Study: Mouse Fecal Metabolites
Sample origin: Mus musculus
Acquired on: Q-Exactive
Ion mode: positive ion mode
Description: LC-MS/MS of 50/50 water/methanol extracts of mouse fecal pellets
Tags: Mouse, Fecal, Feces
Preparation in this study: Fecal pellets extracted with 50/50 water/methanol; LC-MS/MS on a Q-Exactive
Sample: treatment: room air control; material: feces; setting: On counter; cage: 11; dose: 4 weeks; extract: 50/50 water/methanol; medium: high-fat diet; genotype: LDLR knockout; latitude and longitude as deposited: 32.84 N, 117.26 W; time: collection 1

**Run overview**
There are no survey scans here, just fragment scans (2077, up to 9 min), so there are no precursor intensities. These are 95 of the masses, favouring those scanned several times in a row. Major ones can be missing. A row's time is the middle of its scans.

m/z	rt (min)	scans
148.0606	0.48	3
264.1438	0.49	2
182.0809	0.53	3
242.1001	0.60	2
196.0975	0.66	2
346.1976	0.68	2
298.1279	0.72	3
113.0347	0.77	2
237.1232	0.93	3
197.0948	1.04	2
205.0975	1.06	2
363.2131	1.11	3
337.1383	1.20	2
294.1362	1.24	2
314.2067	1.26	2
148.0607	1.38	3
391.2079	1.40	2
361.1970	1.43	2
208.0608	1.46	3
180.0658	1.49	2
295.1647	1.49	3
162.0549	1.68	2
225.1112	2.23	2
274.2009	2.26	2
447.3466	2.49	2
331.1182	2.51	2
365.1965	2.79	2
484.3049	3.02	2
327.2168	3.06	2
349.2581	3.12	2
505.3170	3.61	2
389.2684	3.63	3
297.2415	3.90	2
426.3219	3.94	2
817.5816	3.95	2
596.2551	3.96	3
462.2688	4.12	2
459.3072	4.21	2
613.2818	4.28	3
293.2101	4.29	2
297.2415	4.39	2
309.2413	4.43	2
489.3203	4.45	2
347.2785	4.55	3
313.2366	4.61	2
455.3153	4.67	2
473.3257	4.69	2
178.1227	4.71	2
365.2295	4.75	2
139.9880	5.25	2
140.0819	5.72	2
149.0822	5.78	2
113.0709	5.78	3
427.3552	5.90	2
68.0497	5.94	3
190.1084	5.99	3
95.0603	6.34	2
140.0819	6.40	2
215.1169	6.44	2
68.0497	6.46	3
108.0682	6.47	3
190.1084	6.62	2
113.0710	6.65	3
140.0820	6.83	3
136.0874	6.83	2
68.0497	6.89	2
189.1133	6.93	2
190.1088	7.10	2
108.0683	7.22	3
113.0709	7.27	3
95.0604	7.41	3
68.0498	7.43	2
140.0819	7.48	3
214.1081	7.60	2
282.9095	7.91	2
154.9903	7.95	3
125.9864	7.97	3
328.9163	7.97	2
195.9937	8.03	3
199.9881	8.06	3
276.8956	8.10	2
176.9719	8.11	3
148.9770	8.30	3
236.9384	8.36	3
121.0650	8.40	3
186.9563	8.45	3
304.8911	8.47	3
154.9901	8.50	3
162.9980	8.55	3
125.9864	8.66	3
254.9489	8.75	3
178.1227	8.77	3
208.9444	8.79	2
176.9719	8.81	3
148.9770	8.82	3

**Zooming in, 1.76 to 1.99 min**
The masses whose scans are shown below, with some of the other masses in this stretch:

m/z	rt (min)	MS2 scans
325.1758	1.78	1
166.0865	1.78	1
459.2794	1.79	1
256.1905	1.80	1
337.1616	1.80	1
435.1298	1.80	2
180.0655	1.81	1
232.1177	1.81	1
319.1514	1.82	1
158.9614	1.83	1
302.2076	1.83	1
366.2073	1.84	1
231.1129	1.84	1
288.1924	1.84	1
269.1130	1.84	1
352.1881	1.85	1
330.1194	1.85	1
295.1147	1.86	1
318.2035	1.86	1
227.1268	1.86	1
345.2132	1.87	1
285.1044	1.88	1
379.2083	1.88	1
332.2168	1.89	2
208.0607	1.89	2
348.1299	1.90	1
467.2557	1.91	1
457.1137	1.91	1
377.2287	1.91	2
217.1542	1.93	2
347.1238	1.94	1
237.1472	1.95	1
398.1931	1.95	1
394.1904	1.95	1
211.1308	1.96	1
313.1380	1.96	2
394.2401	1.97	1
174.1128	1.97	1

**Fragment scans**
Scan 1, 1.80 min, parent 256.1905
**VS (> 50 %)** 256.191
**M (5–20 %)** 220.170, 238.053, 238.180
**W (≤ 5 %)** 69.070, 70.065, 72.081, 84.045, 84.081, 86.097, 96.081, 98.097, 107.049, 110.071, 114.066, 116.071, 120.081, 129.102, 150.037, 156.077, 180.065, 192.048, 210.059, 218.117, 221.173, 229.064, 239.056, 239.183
Likely formula C14H25NO3 ([M+H]+, ion C14H26NO3+). This scan alone may not settle the call.
Peak formulas, by exact mass: 256.191 C14H26NO3+ precursor; 238.180 C14H24NO2+; 220.170 C14H22NO+; 120.081 C8H10N+; 116.071 C5H10NO2+; 107.049 C7H7O+; 98.097 C6H12N+; 96.081 C6H10N+; 86.097 C5H12N+; 84.081 C5H10N+; 84.045 C4H6NO+; 72.081 C4H10N+; 70.065 C4H8N+; 69.070 C5H9+

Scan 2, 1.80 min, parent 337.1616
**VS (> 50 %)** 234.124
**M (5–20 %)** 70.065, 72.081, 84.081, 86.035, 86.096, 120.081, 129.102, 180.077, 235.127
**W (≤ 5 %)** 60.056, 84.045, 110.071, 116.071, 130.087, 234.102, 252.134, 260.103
Likely metal adduct ion.

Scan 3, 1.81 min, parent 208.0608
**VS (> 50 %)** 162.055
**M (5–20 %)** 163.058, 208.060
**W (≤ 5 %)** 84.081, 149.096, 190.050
Likely formula C10H9NO4 ([M+H]+, ion C10H10NO4+).
Peak formulas, by exact mass: 208.060 C10H10NO4+ precursor; 162.055 C9H8NO2+
Chance of each structure for C10H9NO4 [M+H]+: 2-(6-hydroxy-2-oxo-1,3-dihydroindol-3-yl)acetic acid, O=C(O)CC1C(=O)Nc2cc(O)ccc21, p=0.08; 2-(7-hydroxy-2-oxo-1,3-dihydroindol-3-yl)acetic acid, O=C(O)CC1C(=O)Nc2c(O)cccc21, p=0.07; 2-(5-hydroxy-2-oxo-1,3-dihydroindol-3-yl)acetic acid, O=C(O)CC1C(=O)Nc2ccc(O)cc21 (in silico), p=0.05; not listed, p=0.80

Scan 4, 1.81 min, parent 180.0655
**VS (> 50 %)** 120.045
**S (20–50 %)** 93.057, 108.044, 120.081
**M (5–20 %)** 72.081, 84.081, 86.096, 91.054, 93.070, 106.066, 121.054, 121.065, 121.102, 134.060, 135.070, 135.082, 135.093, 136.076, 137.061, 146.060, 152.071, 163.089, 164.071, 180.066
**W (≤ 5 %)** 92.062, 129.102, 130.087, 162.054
Likely formula C9H9NO3 ([M+H]+, ion C9H10NO3+).
Peak formulas, by exact mass: 180.066 C9H10NO3+ precursor; 162.054 C9H8NO2+; 152.071 C8H10NO2+; 137.061 C8H9O2+; 136.076 C8H10NO+; 134.060 C8H8NO+; 121.065 C8H9O+; 120.045 C7H6NO+; 108.044 C6H6NO+; 106.066 C7H8N+; 93.070 C7H9+; 91.054 C7H7+

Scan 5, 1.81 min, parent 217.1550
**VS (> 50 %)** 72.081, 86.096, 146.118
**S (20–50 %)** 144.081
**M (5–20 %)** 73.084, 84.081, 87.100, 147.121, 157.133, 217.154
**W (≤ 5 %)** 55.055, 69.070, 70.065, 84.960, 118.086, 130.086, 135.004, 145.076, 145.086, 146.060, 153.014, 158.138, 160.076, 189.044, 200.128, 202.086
Likely formula C10H20N2O3 ([M+H]+, ion C10H21N2O3+). Class: Carboxylic acids and derivatives.
Peak formulas, by exact mass: 217.154 C10H21N2O3+ precursor; 200.128 C10H18NO3+; 157.133 C8H17N2O+; 146.118 C7H16NO2+; 118.086 C5H12NO2+; 86.096 C5H12N+; 84.081 C5H10N+; 72.081 C4H10N+; 55.055 C4H7+
Chance of each structure for C10H20N2O3 [M+H]+: Valylvaline, CC(C)C(N)C(=O)NC(C(=O)O)C(C)C, p=0.17; not listed, p=0.83

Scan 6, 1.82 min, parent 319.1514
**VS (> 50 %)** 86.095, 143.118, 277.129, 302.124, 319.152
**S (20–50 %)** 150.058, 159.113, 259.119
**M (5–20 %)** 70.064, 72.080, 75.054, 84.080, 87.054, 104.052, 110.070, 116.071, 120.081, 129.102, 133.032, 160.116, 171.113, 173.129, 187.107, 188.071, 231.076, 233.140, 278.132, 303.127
Best ion formula, uncertain: C13H23N2O7+. The call may need more than this one scan.
Peak formulas, by exact mass: 319.152 C13H23N2O7+ precursor; 302.124 C13H20NO7+; 277.129 C12H21O7+; 259.119 C12H19O6+; 233.140 C11H21O5+; 231.076 C12H11N2O3+; 188.071 C11H10NO2+; 187.107 C8H15N2O3+; 173.129 C8H17N2O2+; 171.113 C8H15N2O2+; 159.113 C7H15N2O2+; 143.118 C7H15N2O+; 129.102 C6H13N2O+; 120.081 C8H10N+; 116.071 C5H10NO2+; 87.054 C3H7N2O+; 86.095 C5H12N+; 84.080 C5H10N+; 75.054 C2H7N2O+; 72.080 C4H10N+; 70.064 C4H8N+

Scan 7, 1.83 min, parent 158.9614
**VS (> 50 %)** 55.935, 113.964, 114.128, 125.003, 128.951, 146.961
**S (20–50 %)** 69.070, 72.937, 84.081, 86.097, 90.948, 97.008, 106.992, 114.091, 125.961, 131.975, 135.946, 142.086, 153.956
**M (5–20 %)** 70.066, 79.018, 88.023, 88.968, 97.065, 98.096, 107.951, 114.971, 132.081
Likely salt cluster ion.

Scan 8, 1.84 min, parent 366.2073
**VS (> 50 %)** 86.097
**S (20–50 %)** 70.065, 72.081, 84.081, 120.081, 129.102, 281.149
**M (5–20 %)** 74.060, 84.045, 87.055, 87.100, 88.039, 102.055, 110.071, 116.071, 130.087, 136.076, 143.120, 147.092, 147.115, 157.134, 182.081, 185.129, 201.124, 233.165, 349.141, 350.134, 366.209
Best ion formula, uncertain: C15H32N3O5S+. This ion alone may not settle the call.
Peak formulas, by exact mass: 366.209 C15H32N3O5S+ precursor; 233.165 C14H21N2O+; 201.124 C9H17N2O3+; 185.129 C9H17N2O2+; 182.081 C9H12NO3+; 157.134 C8H17N2O+; 147.092 C9H11N2+; 136.076 C8H10NO+; 130.087 C6H12NO2+; 129.102 C6H13N2O+; 120.081 C8H10N+; 116.071 C5H10NO2+; 110.071 C5H8N3+; 102.055 C4H8NO2+; 88.039 C3H6NO2+; 87.055 C3H7N2O+; 86.097 C5H12N+; 84.081 C5H10N+; 84.045 C4H6NO+; 74.060 C3H8NO+; 72.081 C4H10N+; 70.065 C4H8N+

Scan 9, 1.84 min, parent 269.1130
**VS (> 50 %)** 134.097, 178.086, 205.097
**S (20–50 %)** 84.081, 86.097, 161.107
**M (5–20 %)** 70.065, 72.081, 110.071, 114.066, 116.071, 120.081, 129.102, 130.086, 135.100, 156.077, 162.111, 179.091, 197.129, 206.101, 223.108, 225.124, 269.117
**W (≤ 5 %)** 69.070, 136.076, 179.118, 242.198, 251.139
Likely formula C12H16N2O5 ([M+H]+, ion C12H17N2O5+). Class: Carboxylic acids and derivatives.
Peak formulas, by exact mass: 225.124 C11H17N2O3+; 223.108 C11H15N2O3+; 205.097 C11H13N2O2+; 197.129 C10H17N2O2+; 179.118 C10H15N2O+; 178.086 C10H12NO2+; 161.107 C10H13N2+; 136.076 C8H10NO+; 134.097 C9H12N+; 130.086 C6H12NO2+; 129.102 C6H13N2O+; 120.081 C8H10N+; 116.071 C5H10NO2+; 86.097 C5H12N+; 84.081 C5H10N+; 72.081 C4H10N+; 70.065 C4H8N+; 69.070 C5H9+
Chance of each structure for C12H16N2O5 [M+H]+: NC(CCCCn1c(C=O)ccc1C(=O)O)C(=O)O (in silico), p=0.18; not listed, p=0.82

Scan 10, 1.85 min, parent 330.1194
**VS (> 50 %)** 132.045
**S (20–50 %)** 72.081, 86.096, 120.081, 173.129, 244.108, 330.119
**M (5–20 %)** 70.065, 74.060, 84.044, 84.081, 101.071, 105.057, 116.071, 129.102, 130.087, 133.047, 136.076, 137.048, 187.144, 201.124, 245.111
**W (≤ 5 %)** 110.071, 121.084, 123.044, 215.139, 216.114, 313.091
Fragments with one fitting formula: 120.081 C8H10N+, 116.071 C5H10NO2+, 101.071 C4H9N2O+, 86.096 C5H12N+, 84.081 C5H10N+, 84.044 C4H6NO+, 74.060 C3H8NO+, 72.081 C4H10N+, 70.065 C4H8N+. Often a marker: 120.081 (phenylalanine immonium), 86.096 (leucine or isoleucine immonium), 84.081 (lysine or pipecolate immonium); isomers are possible. Formula candidates: C11H22N3NaO5P+ 0.11. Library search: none.

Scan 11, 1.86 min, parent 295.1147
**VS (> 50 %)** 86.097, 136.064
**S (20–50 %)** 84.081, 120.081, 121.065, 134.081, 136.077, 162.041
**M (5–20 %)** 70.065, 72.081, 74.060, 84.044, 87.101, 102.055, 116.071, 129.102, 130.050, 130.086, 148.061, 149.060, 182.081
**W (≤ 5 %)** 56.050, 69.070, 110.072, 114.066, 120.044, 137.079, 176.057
Best ion formula, uncertain: C11H15N6O4+.
Peak formulas, by exact mass: 176.057 C7H6N5O+; 162.041 C6H4N5O+; 134.081 C5H12NO3+; 130.086 C6H12NO2+; 130.050 C5H8NO3+; 120.081 C8H10N+; 120.044 C7H6NO+; 116.071 C5H10NO2+; 114.066 C4H8N3O+; 110.072 C5H8N3+; 102.055 C4H8NO2+; 86.097 C5H12N+; 84.081 C5H10N+; 84.044 C4H6NO+; 74.060 C3H8NO+; 72.081 C4H10N+; 70.065 C4H8N+

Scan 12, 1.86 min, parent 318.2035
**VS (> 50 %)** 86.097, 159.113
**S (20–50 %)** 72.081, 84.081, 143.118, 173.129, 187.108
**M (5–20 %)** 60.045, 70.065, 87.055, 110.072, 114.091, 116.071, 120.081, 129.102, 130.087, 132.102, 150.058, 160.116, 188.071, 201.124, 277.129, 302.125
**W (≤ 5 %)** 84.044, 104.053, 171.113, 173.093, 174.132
Likely formula C14H27N3O5 ([M+H]+, ion C14H28N3O5+). Class: Carboxylic acids and derivatives.
Peak formulas, by exact mass: 201.124 C9H17N2O3+; 187.108 C8H15N2O3+; 173.129 C8H17N2O2+; 173.093 C7H13N2O3+; 171.113 C8H15N2O2+; 159.113 C7H15N2O2+; 143.118 C7H15N2O+; 132.102 C6H14NO2+; 130.087 C6H12NO2+; 129.102 C6H13N2O+; 120.081 C8H10N+; 116.071 C5H10NO2+; 114.091 C6H12NO+; 110.072 C5H8N3+; 87.055 C3H7N2O+; 86.097 C5H12N+; 84.081 C5H10N+; 72.081 C4H10N+; 70.065 C4H8N+; 60.045 C2H6NO+
Chance of each structure for C14H27N3O5 [M+H]+: Ser-Val-Ile, CCC(C)C(NC(=O)C(NC(=O)C(N)CO)C(C)C)C(=O)O, p=0.20; Ser-Val-Leu, CC(C)CC(NC(=O)C(NC(=O)C(N)CO)C(C)C)C(=O)O, p=0.15; Ser-Leu-Val, CC(C)CC(NC(=O)C(N)CO)C(=O)NC(C(=O)O)C(C)C, p=0.07; not listed, p=0.58

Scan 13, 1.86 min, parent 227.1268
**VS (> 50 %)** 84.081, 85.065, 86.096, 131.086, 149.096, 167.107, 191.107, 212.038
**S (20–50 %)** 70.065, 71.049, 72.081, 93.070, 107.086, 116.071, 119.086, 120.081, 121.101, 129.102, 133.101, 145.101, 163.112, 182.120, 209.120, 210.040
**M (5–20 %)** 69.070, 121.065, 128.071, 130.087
Neutral losses: 2 H2O to 191.107, C2H4O2 to 167.107, CH2O2 + H2O to 163.112. Fragments with one fitting formula: 133.101 C10H13+, 121.101 C9H13+, 120.081 C8H10N+, 119.086 C9H11+, 107.086 C8H11+, 93.070 C7H9+, 86.096 C5H12N+, 84.081 C5H10N+, 72.081 C4H10N+, 70.065 C4H8N+, 69.070 C5H9+. Often a marker: 120.081 (phenylalanine immonium), 86.096 (leucine or isoleucine immonium), 84.081 (lysine or pipecolate immonium); isomers are possible. Formula: undetermined. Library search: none.

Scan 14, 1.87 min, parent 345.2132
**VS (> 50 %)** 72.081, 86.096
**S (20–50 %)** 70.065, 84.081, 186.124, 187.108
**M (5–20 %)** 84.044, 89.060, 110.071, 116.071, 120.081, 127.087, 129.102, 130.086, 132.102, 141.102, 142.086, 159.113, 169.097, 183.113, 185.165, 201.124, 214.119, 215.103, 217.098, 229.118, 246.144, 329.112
Likely formula C15H28N4O5 ([M+H]+, ion C15H29N4O5+).
Peak formulas, by exact mass: 246.144 C10H20N3O4+; 229.118 C10H17N2O4+; 217.098 C12H13N2O2+; 215.103 C9H15N2O4+; 214.119 C9H16N3O3+; 201.124 C9H17N2O3+; 187.108 C8H15N2O3+; 186.124 C8H16N3O2+; 185.165 C10H21N2O+; 183.113 C9H15N2O2+; 169.097 C8H13N2O2+; 159.113 C7H15N2O2+; 142.086 C7H12NO2+; 141.102 C7H13N2O+; 132.102 C6H14NO2+; 130.086 C6H12NO2+; 129.102 C6H13N2O+; 127.087 C6H11N2O+; 120.081 C8H10N+; 116.071 C5H10NO2+; 110.071 C5H8N3+; 89.060 C4H9O2+; 86.096 C5H12N+; 84.081 C5H10N+; 84.044 C4H6NO+; 72.081 C4H10N+; 70.065 C4H8N+
Chance of each structure for C15H28N4O5 [M+H]+: Val-Asn-Ile, CCC(C)C(NC(=O)C(CC(N)=O)NC(=O)C(N)C(C)C)C(=O)O, p=0.19; Val-Asn-Leu, CC(C)CC(NC(=O)C(CC(N)=O)NC(=O)C(N)C(C)C)C(=O)O, p=0.05; not listed, p=0.76

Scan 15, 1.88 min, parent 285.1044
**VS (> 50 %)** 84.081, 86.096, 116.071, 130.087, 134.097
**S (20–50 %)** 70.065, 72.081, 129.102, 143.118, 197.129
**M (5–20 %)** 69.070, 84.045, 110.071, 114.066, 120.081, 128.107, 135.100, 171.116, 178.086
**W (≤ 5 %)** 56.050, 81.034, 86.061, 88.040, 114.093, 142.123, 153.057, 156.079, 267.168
Fragments with one fitting formula: 134.097 C9H12N+, 120.081 C8H10N+, 116.071 C5H10NO2+, 86.096 C5H12N+, 84.081 C5H10N+, 84.045 C4H6NO+, 72.081 C4H10N+, 70.065 C4H8N+, 69.070 C5H9+. Often a marker: 86.096 (leucine or isoleucine immonium), 84.081 (lysine or pipecolate immonium), 70.065 (proline immonium); isomers are possible. Formula: undetermined. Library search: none.

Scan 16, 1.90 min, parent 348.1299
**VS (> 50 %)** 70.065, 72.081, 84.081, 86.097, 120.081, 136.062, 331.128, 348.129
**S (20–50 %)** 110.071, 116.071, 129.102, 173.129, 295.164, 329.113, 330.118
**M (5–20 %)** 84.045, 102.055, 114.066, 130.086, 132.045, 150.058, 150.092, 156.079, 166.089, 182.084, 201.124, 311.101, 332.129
Best ion formula, uncertain: C13H24KN3NaO4+. This ion alone may not settle the call.
Peak formulas, by exact mass: 348.129 C13H24KN3NaO4+ precursor; 330.118 C13H22KN3NaO3+; 295.164 C13H24N2NaO4+; 150.092 C9H12NO+; 132.045 C8H6NO+; 130.086 C6H12NO2+; 129.102 C6H13N2O+; 120.081 C8H10N+; 116.071 C5H10NO2+; 114.066 C4H8N3O+; 110.071 C5H8N3+; 102.055 C4H8NO2+; 86.097 C5H12N+; 84.081 C5H10N+; 84.045 C4H6NO+; 72.081 C4H10N+; 70.065 C4H8N+

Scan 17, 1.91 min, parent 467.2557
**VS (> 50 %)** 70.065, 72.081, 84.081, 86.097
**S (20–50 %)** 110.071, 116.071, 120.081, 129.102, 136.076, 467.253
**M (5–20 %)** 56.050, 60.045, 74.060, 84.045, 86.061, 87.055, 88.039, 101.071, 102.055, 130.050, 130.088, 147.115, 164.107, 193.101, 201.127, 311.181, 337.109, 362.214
Fragments with one fitting formula: 130.050 C5H8NO3+, 120.081 C8H10N+, 116.071 C5H10NO2+, 102.055 C4H8NO2+, 101.071 C4H9N2O+, 88.039 C3H6NO2+, 87.055 C3H7N2O+, 86.097 C5H12N+, 86.061 C4H8NO+, 84.081 C5H10N+, 84.045 C4H6NO+, 74.060 C3H8NO+, 72.081 C4H10N+, 70.065 C4H8N+, 60.045 C2H6NO+, 56.050 C3H6N+. Often a marker: 120.081 (phenylalanine immonium), 86.097 (leucine or isoleucine immonium), 84.081 (lysine or pipecolate immonium); isomers are possible. Formula: undetermined. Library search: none.

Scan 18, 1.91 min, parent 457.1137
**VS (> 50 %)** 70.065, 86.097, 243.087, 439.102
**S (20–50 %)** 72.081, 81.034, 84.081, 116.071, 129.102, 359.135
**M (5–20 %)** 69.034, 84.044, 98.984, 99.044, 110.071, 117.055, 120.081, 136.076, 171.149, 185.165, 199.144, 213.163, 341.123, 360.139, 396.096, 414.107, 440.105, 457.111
Tentatively flavin mononucleotide, Cc1cc2nc3c(O)nc(=O)nc-3n(CC(O)C(O)C(O)COP(=O)(O)O)c2cc1C (C17H21N4O9P, [M+H]+). Class: Pteridines and derivatives.
Peak formulas, by exact mass: 457.111 C17H22N4O9P+ precursor; 439.102 C17H20N4O8P+; 414.107 C16H21N3O8P+; 396.096 C16H19N3O7P+; 359.135 C17H19N4O5+; 136.076 C8H10NO+; 129.102 C6H13N2O+; 120.081 C8H10N+; 117.055 C5H9O3+; 116.071 C5H10NO2+; 110.071 C5H8N3+; 99.044 C5H7O2+; 86.097 C5H12N+; 84.081 C5H10N+; 84.044 C4H6NO+; 81.034 C5H5O+; 72.081 C4H10N+; 70.065 C4H8N+; 69.034 C4H5O+
Chance of each structure for C17H21N4O9P [M+H]+: flavin mononucleotide, Cc1cc2nc3c(O)nc(=O)nc-3n(CC(O)C(O)C(O)COP(=O)(O)O)c2cc1C, p=0.61; Cc1cc2nc3c(=O)[nH]c(=O)nc-3n(CC(O)C(OP(=O)(O)O)C(O)CO)c2cc1C, p=0.14; Cc1cc2nc3c(=O)[nH]c(=O)nc-3n(CC(O)C(O)C(CO)OP(=O)(O)O)c2cc1C, p=0.09; Cc1ccc2c(nc3c(=O)[nH]c(=O)nc-3n2CC(O)C(O)C(O)COP(=O)(O)O)c1C, p=0.06; Cc1cc2nc3c(=O)n(P(=O)(O)O)c(=O)nc-3n(CC(O)C(O)C(O)CO)c2cc1C, p=0.05; not listed, p=0.05

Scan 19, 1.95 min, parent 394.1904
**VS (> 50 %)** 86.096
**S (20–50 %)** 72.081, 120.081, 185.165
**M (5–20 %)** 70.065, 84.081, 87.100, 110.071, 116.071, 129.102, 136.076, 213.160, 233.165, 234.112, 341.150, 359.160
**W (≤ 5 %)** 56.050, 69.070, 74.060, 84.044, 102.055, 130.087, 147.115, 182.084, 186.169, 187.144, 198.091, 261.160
Fragments with one fitting formula: 120.081 C8H10N+, 116.071 C5H10NO2+, 86.096 C5H12N+, 84.081 C5H10N+, 72.081 C4H10N+, 70.065 C4H8N+. Often a marker: 120.081 (phenylalanine immonium), 86.096 (leucine or isoleucine immonium), 84.081 (lysine or pipecolate immonium); isomers are possible. Formula: undetermined. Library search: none.

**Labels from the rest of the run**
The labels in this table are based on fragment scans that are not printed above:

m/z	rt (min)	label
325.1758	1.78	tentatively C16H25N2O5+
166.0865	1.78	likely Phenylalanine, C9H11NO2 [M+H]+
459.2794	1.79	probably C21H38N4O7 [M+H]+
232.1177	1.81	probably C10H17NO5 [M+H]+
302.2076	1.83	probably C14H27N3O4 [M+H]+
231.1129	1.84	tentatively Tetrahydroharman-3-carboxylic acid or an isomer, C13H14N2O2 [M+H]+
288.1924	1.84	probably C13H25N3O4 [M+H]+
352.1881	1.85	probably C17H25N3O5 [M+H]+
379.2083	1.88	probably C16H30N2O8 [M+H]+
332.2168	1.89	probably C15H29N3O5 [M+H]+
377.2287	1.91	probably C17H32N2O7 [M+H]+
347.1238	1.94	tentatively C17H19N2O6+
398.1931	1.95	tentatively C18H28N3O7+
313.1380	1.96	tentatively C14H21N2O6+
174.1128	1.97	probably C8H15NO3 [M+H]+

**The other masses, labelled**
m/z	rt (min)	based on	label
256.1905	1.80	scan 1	probably C14H25NO3 [M+H]+
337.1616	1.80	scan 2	probably a metal adduct ion
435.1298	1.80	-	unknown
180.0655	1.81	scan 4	probably C9H9NO3 [M+H]+
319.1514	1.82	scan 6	tentatively C13H23N2O7+
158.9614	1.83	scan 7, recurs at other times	probably a salt cluster ion (perhaps background, or a peak's tail)
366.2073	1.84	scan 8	tentatively C15H32N3O5S+
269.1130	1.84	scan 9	probably C12H16N2O5 [M+H]+
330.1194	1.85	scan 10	unknown
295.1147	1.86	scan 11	tentatively C11H15N6O4+
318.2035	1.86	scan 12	probably C14H27N3O5 [M+H]+
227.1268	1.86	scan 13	unknown
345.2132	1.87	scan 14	probably C15H28N4O5 [M+H]+
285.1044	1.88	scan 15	unknown
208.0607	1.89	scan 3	probably C10H9NO4 [M+H]+
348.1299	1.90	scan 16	tentatively C13H24KN3NaO4+
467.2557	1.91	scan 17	unknown
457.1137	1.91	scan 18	tentatively flavin mononucleotide, C17H21N4O9P [M+H]+
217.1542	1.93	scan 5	probably C10H20N2O3 [M+H]+
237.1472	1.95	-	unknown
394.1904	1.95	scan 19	unknown
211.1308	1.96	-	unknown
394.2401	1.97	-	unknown